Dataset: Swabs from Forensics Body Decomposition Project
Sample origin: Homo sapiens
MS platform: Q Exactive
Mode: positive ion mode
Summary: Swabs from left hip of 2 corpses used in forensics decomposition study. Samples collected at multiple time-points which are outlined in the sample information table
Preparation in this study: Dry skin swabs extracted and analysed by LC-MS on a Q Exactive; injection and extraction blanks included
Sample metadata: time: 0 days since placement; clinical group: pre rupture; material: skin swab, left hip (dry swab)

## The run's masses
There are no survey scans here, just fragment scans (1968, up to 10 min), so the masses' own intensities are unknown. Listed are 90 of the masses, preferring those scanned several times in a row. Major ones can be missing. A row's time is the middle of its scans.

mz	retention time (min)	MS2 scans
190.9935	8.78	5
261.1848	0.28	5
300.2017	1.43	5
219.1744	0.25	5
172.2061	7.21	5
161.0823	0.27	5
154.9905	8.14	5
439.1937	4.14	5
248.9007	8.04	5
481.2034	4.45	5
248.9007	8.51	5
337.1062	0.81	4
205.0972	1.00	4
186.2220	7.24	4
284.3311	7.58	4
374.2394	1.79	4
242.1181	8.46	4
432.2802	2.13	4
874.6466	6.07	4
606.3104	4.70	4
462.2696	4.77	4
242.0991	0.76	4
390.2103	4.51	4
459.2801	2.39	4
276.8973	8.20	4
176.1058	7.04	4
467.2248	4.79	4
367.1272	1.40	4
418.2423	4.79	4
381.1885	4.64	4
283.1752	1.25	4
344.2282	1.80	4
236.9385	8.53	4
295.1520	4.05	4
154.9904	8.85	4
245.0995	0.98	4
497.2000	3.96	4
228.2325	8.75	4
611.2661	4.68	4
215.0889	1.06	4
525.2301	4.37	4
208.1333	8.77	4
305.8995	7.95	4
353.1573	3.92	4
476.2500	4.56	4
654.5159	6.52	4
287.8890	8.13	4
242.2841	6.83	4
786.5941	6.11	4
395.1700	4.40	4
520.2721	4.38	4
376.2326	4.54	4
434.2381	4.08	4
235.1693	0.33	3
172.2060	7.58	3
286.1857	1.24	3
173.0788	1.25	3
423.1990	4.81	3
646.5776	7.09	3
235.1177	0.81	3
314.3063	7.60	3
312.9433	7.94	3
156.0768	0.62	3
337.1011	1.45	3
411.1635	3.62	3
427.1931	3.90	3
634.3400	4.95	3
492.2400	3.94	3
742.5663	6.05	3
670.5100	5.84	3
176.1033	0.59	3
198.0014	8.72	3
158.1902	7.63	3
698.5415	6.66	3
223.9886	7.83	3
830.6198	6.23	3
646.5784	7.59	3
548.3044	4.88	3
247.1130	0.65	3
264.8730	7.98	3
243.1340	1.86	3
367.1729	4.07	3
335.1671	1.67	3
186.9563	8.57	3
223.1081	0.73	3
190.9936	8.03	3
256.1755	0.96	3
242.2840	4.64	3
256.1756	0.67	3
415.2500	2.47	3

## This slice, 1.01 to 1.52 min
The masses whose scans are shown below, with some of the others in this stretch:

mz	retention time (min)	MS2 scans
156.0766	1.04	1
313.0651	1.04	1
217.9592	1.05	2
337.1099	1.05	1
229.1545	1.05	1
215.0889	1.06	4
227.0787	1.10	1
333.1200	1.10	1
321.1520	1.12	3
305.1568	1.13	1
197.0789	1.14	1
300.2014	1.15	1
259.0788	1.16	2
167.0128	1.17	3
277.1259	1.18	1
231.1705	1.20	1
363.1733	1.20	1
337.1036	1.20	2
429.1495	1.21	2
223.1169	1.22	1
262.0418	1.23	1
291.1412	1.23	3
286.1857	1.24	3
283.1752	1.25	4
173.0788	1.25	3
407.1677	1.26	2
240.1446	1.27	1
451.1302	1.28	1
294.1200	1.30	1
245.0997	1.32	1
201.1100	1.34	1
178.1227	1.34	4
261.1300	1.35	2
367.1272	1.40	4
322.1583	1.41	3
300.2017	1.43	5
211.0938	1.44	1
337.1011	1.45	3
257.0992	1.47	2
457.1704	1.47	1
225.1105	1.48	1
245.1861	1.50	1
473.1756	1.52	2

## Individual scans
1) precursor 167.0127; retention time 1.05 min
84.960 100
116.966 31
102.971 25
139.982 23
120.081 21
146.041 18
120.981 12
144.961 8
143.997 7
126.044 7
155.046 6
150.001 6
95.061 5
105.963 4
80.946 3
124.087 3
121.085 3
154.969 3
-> Reads as inorganic or metal-containing ion.

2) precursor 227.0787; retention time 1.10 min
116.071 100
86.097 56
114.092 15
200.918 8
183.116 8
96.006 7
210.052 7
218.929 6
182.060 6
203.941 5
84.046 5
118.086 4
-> Likely Tryptophan, NC(Cc1c[nH]c2ccccc12)C(=O)O (C11H12N2O2, [M+Na]+). Likely class: Indoles and derivatives. This ion alone may not settle the call.
Annotated peaks:
- m/z 96.006 C2H3NNaO2+
- m/z 116.071 C5H10NO2+
- m/z 210.052 C11H9NNaO2+ (loss of NH3)

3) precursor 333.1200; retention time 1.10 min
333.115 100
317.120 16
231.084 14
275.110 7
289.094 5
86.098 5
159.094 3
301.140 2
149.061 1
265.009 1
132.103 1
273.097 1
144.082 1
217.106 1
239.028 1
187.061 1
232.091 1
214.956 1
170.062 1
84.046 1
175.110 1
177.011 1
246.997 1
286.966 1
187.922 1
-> By mass alone: 144.082 C10H10N+, 132.103 C6H14NO2+.

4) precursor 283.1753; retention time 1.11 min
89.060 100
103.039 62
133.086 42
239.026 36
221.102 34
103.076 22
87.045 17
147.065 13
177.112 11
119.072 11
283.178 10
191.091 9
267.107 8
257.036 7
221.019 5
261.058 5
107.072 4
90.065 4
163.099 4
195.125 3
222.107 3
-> Likely Hexaethylene glycol, OCCOCCOCCOCCOCCOCCO (C12H26O7, [M+H]+).
Ranked candidates for C12H26O7 [M+H]+:
- Hexaethylene glycol, OCCOCCOCCOCCOCCOCCO 71%
- something else 29%
Annotated peaks:
- m/z 87.045 C4H7O2+
- m/z 89.060 C4H9O2+ from *CCOCCO
- m/z 103.039 C4H7O3+
- m/z 103.076 C5H11O2+
- m/z 147.065 C6H11O4+
- m/z 221.102 C9H17O6+
- m/z 283.178 precursor

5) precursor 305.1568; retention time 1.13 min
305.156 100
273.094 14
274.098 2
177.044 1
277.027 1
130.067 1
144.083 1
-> Best ion formula, uncertain: C12H26NaO7+.

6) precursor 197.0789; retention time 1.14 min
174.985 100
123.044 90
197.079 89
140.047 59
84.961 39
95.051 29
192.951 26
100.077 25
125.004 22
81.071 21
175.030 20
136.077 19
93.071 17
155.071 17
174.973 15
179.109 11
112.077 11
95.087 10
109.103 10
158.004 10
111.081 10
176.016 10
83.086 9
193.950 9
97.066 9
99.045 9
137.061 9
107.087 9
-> Best ion formula, uncertain: C8H14NaO4+.

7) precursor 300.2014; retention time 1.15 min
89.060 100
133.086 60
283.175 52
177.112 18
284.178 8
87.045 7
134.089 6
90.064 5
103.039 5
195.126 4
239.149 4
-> Hexaethylene glycol, OCCOCCOCCOCCOCCOCCO; C12H26O7, [M+NH4]+. No standard was run.
Ranked candidates for C12H26O7 [M+NH4]+:
- Hexaethylene glycol, OCCOCCOCCOCCOCCOCCO 93%
- something else 7%
Annotated peaks:
- m/z 87.045 C4H7O2+
- m/z 89.060 C4H9O2+ from *CCOCCO
- m/z 103.039 C4H7O3+
- m/z 283.175 C12H27O7+ (loss of NH3)

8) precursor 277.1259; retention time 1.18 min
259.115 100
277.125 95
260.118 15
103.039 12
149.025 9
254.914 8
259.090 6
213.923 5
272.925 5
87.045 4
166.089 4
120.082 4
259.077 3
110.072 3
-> Ion C10H22NaO7+, likely [M+Na]+ of C10H22O7; structure open. This scan alone may not settle the call.
Annotated peaks:
- m/z 103.039 C4H7O3+
- m/z 259.115 C10H20NaO6+ (loss of H2O)
- m/z 277.125 precursor

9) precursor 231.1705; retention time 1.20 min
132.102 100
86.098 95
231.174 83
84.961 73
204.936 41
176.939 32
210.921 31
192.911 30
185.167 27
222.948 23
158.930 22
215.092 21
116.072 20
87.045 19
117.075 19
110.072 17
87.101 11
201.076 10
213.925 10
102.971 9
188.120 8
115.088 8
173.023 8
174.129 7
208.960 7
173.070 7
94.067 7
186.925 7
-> Ion C11H23N2O3+, likely [M+H]+ of C11H22N2O3; structure open.

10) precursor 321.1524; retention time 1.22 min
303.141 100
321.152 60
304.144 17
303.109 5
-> Precursor loses H2O to 303.141. Ranked ion formulas (unconfirmed): C18H25O3S+ 0.33.

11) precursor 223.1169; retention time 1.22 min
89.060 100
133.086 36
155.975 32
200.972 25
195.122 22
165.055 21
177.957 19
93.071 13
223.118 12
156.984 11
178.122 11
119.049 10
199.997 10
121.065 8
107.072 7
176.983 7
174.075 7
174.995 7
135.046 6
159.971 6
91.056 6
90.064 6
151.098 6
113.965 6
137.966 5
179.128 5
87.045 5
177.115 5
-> Best ion formula, uncertain: C9H19O6+. Possibly formed in the source.
Annotated peaks:
- m/z 87.045 C4H7O2+
- m/z 89.060 C4H9O2+
- m/z 119.049 C8H7O+
- m/z 121.065 C8H9O+
- m/z 195.122 C8H19O5+ (loss of CO)
- m/z 223.118 precursor

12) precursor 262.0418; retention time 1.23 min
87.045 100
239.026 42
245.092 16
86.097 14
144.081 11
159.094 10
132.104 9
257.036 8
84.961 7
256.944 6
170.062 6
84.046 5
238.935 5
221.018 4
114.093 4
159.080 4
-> No annotation.

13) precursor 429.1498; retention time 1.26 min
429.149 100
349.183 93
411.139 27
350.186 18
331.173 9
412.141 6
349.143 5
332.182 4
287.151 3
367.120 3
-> Ion C14H31NaO11P+, likely [M+Na]+ of C14H31O11P; structure open.
Ranked candidates for C14H31O11P [M+Na]+:
- O=P(O)(O)OCCOCCOCCOCCOCCOCCOCCO (in silico) 23%
- something else 77%
Annotated peaks:
- m/z 331.173 C14H28NaO7+ (loss of H3PO4)
- m/z 349.183 C14H30NaO8+ (loss of HPO3)
- m/z 411.139 C14H29NaO10P+ (loss of H2O)
- m/z 429.149 precursor

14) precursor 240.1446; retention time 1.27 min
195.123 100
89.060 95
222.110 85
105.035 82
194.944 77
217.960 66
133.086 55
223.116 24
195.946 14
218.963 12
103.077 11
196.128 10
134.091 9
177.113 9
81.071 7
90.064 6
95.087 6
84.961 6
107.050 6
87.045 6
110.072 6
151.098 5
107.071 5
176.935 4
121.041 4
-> Ion C9H22NO6+, likely [M+NH4]+ of C9H18O6; structure open.
Ranked candidates for C9H18O6 [M+NH4]+:
- 2-[2-[2-(2-hydroxyethoxy)ethoxy]ethoxy]ethyl formate, O=COCCOCCOCCOCCO 50%
- something else 50%
Annotated peaks:
- m/z 89.060 C4H9O2+
- m/z 95.087 C7H11+
- m/z 107.050 C7H7O+
- m/z 107.071 C4H11O3+
- m/z 195.123 C8H19O5+ (loss of CH3NO)
- m/z 223.116 C9H19O6+ (loss of NH3)

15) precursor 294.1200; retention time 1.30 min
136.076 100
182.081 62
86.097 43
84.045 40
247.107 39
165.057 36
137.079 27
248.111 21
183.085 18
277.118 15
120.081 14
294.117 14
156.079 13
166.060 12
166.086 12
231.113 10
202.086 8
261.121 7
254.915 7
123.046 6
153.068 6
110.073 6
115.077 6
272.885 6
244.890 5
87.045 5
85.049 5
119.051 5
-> By mass alone: 120.081 C8H10N+, 86.097 C5H12N+, 84.045 C4H6NO+.

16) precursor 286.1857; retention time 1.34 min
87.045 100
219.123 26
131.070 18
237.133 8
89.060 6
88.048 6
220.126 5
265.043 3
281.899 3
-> Ion C11H28NO7+, likely [M+NH4]+ of C11H24O7; structure open.
Ranked candidates for C11H24O7 [M+NH4]+:
- COC(O)COCCOCCOCCOCCO 15%
- something else 85%
Annotated peaks:
- m/z 87.045 C4H7O2+
- m/z 89.060 C4H9O2+
- m/z 131.070 C6H11O3+
- m/z 219.123 C10H19O5+
- m/z 237.133 C10H21O6+

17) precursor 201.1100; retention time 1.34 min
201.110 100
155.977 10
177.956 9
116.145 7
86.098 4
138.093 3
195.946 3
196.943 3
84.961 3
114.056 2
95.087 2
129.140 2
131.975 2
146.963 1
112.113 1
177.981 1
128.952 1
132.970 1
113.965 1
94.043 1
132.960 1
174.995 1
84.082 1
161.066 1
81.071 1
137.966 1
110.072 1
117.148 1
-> No confident match or formula.

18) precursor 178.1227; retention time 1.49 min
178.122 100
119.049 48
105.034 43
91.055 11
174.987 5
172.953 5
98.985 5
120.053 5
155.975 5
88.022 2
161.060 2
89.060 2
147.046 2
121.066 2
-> Best ion formula, uncertain: C11H16NO+.
Annotated peaks:
- m/z 91.055 C7H7+ (loss of C4H9NO)
- m/z 105.034 C7H5O+ (loss of C4H11N)
- m/z 119.049 C8H7O+ (loss of C3H9N)
- m/z 178.122 precursor

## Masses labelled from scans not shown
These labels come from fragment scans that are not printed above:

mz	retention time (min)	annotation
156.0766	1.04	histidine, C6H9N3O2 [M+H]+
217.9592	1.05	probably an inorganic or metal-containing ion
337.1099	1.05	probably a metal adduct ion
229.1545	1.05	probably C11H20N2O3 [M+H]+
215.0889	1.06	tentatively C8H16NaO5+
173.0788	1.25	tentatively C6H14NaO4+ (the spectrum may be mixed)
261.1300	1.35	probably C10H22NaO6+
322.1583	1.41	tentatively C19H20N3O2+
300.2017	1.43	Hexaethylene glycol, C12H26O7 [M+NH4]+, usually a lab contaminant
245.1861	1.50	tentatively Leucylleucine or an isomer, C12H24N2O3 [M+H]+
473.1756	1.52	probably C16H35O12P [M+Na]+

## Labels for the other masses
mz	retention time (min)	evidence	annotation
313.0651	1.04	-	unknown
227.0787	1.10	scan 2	likely Tryptophan, C11H12N2O2 [M+Na]+
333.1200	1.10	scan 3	unknown
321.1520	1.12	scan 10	unknown
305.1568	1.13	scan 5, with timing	probably [M+Na]+ of the molecule that gives 300.2014 (Hexaethylene glycol), usually a lab contaminant
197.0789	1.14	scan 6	tentatively C8H14NaO4+
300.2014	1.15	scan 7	Hexaethylene glycol, C12H26O7 [M+NH4]+, usually a lab contaminant
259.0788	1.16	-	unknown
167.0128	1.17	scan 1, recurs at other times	probably an inorganic or metal-containing ion (perhaps background, or a peak's tail)
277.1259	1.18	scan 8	probably C10H22O7 [M+Na]+
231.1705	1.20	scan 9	probably C11H22N2O3 [M+H]+
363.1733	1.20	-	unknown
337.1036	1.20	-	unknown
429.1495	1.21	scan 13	probably C14H31O11P [M+Na]+
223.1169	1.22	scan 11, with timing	probably [M+H]+ of the molecule that gives 240.1446 (C9H18O6)
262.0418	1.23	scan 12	unknown
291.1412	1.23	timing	probably [M+Na]+ of the molecule that gives 286.1857 (C11H24O7)
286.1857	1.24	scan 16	probably C11H24O7 [M+NH4]+
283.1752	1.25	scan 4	likely Hexaethylene glycol, C12H26O7 [M+H]+, usually a lab contaminant
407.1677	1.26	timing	probably [M+H]+ of the molecule that gives 429.1495 (C14H31O11P)
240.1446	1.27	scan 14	probably C9H18O6 [M+NH4]+
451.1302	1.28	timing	probably [M+2Na-H]+ of the molecule that gives 429.1495 (C14H31O11P)
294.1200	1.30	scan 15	unknown
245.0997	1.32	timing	probably [M+Na]+ of the molecule that gives 240.1446 (C9H18O6)
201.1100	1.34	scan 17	unknown
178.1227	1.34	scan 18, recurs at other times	tentatively C11H16NO+ (perhaps background, or a peak's tail)
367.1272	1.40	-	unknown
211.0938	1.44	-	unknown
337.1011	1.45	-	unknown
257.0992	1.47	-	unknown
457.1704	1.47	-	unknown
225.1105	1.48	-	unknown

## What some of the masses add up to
- At 1.15 min, 2 masses probably come from one molecule, Hexaethylene glycol (C12H26O7), usually a lab contaminant: 300.2014 [M+NH4]+ and 305.1568 [M+Na]+.
- At 1.21 min, 3 masses probably come from one molecule, C14H31O11P: 429.1495 [M+Na]+, 407.1677 [M+H]+ and 451.1302 [M+2Na-H]+.
- At 1.24 min, 2 masses probably come from one molecule, C11H24O7: 286.1857 [M+NH4]+ and 291.1412 [M+Na]+.
- At 1.27 min, 3 masses probably come from one molecule, C9H18O6: 240.1446 [M+NH4]+, 223.1169 [M+H]+ and 245.0997 [M+Na]+.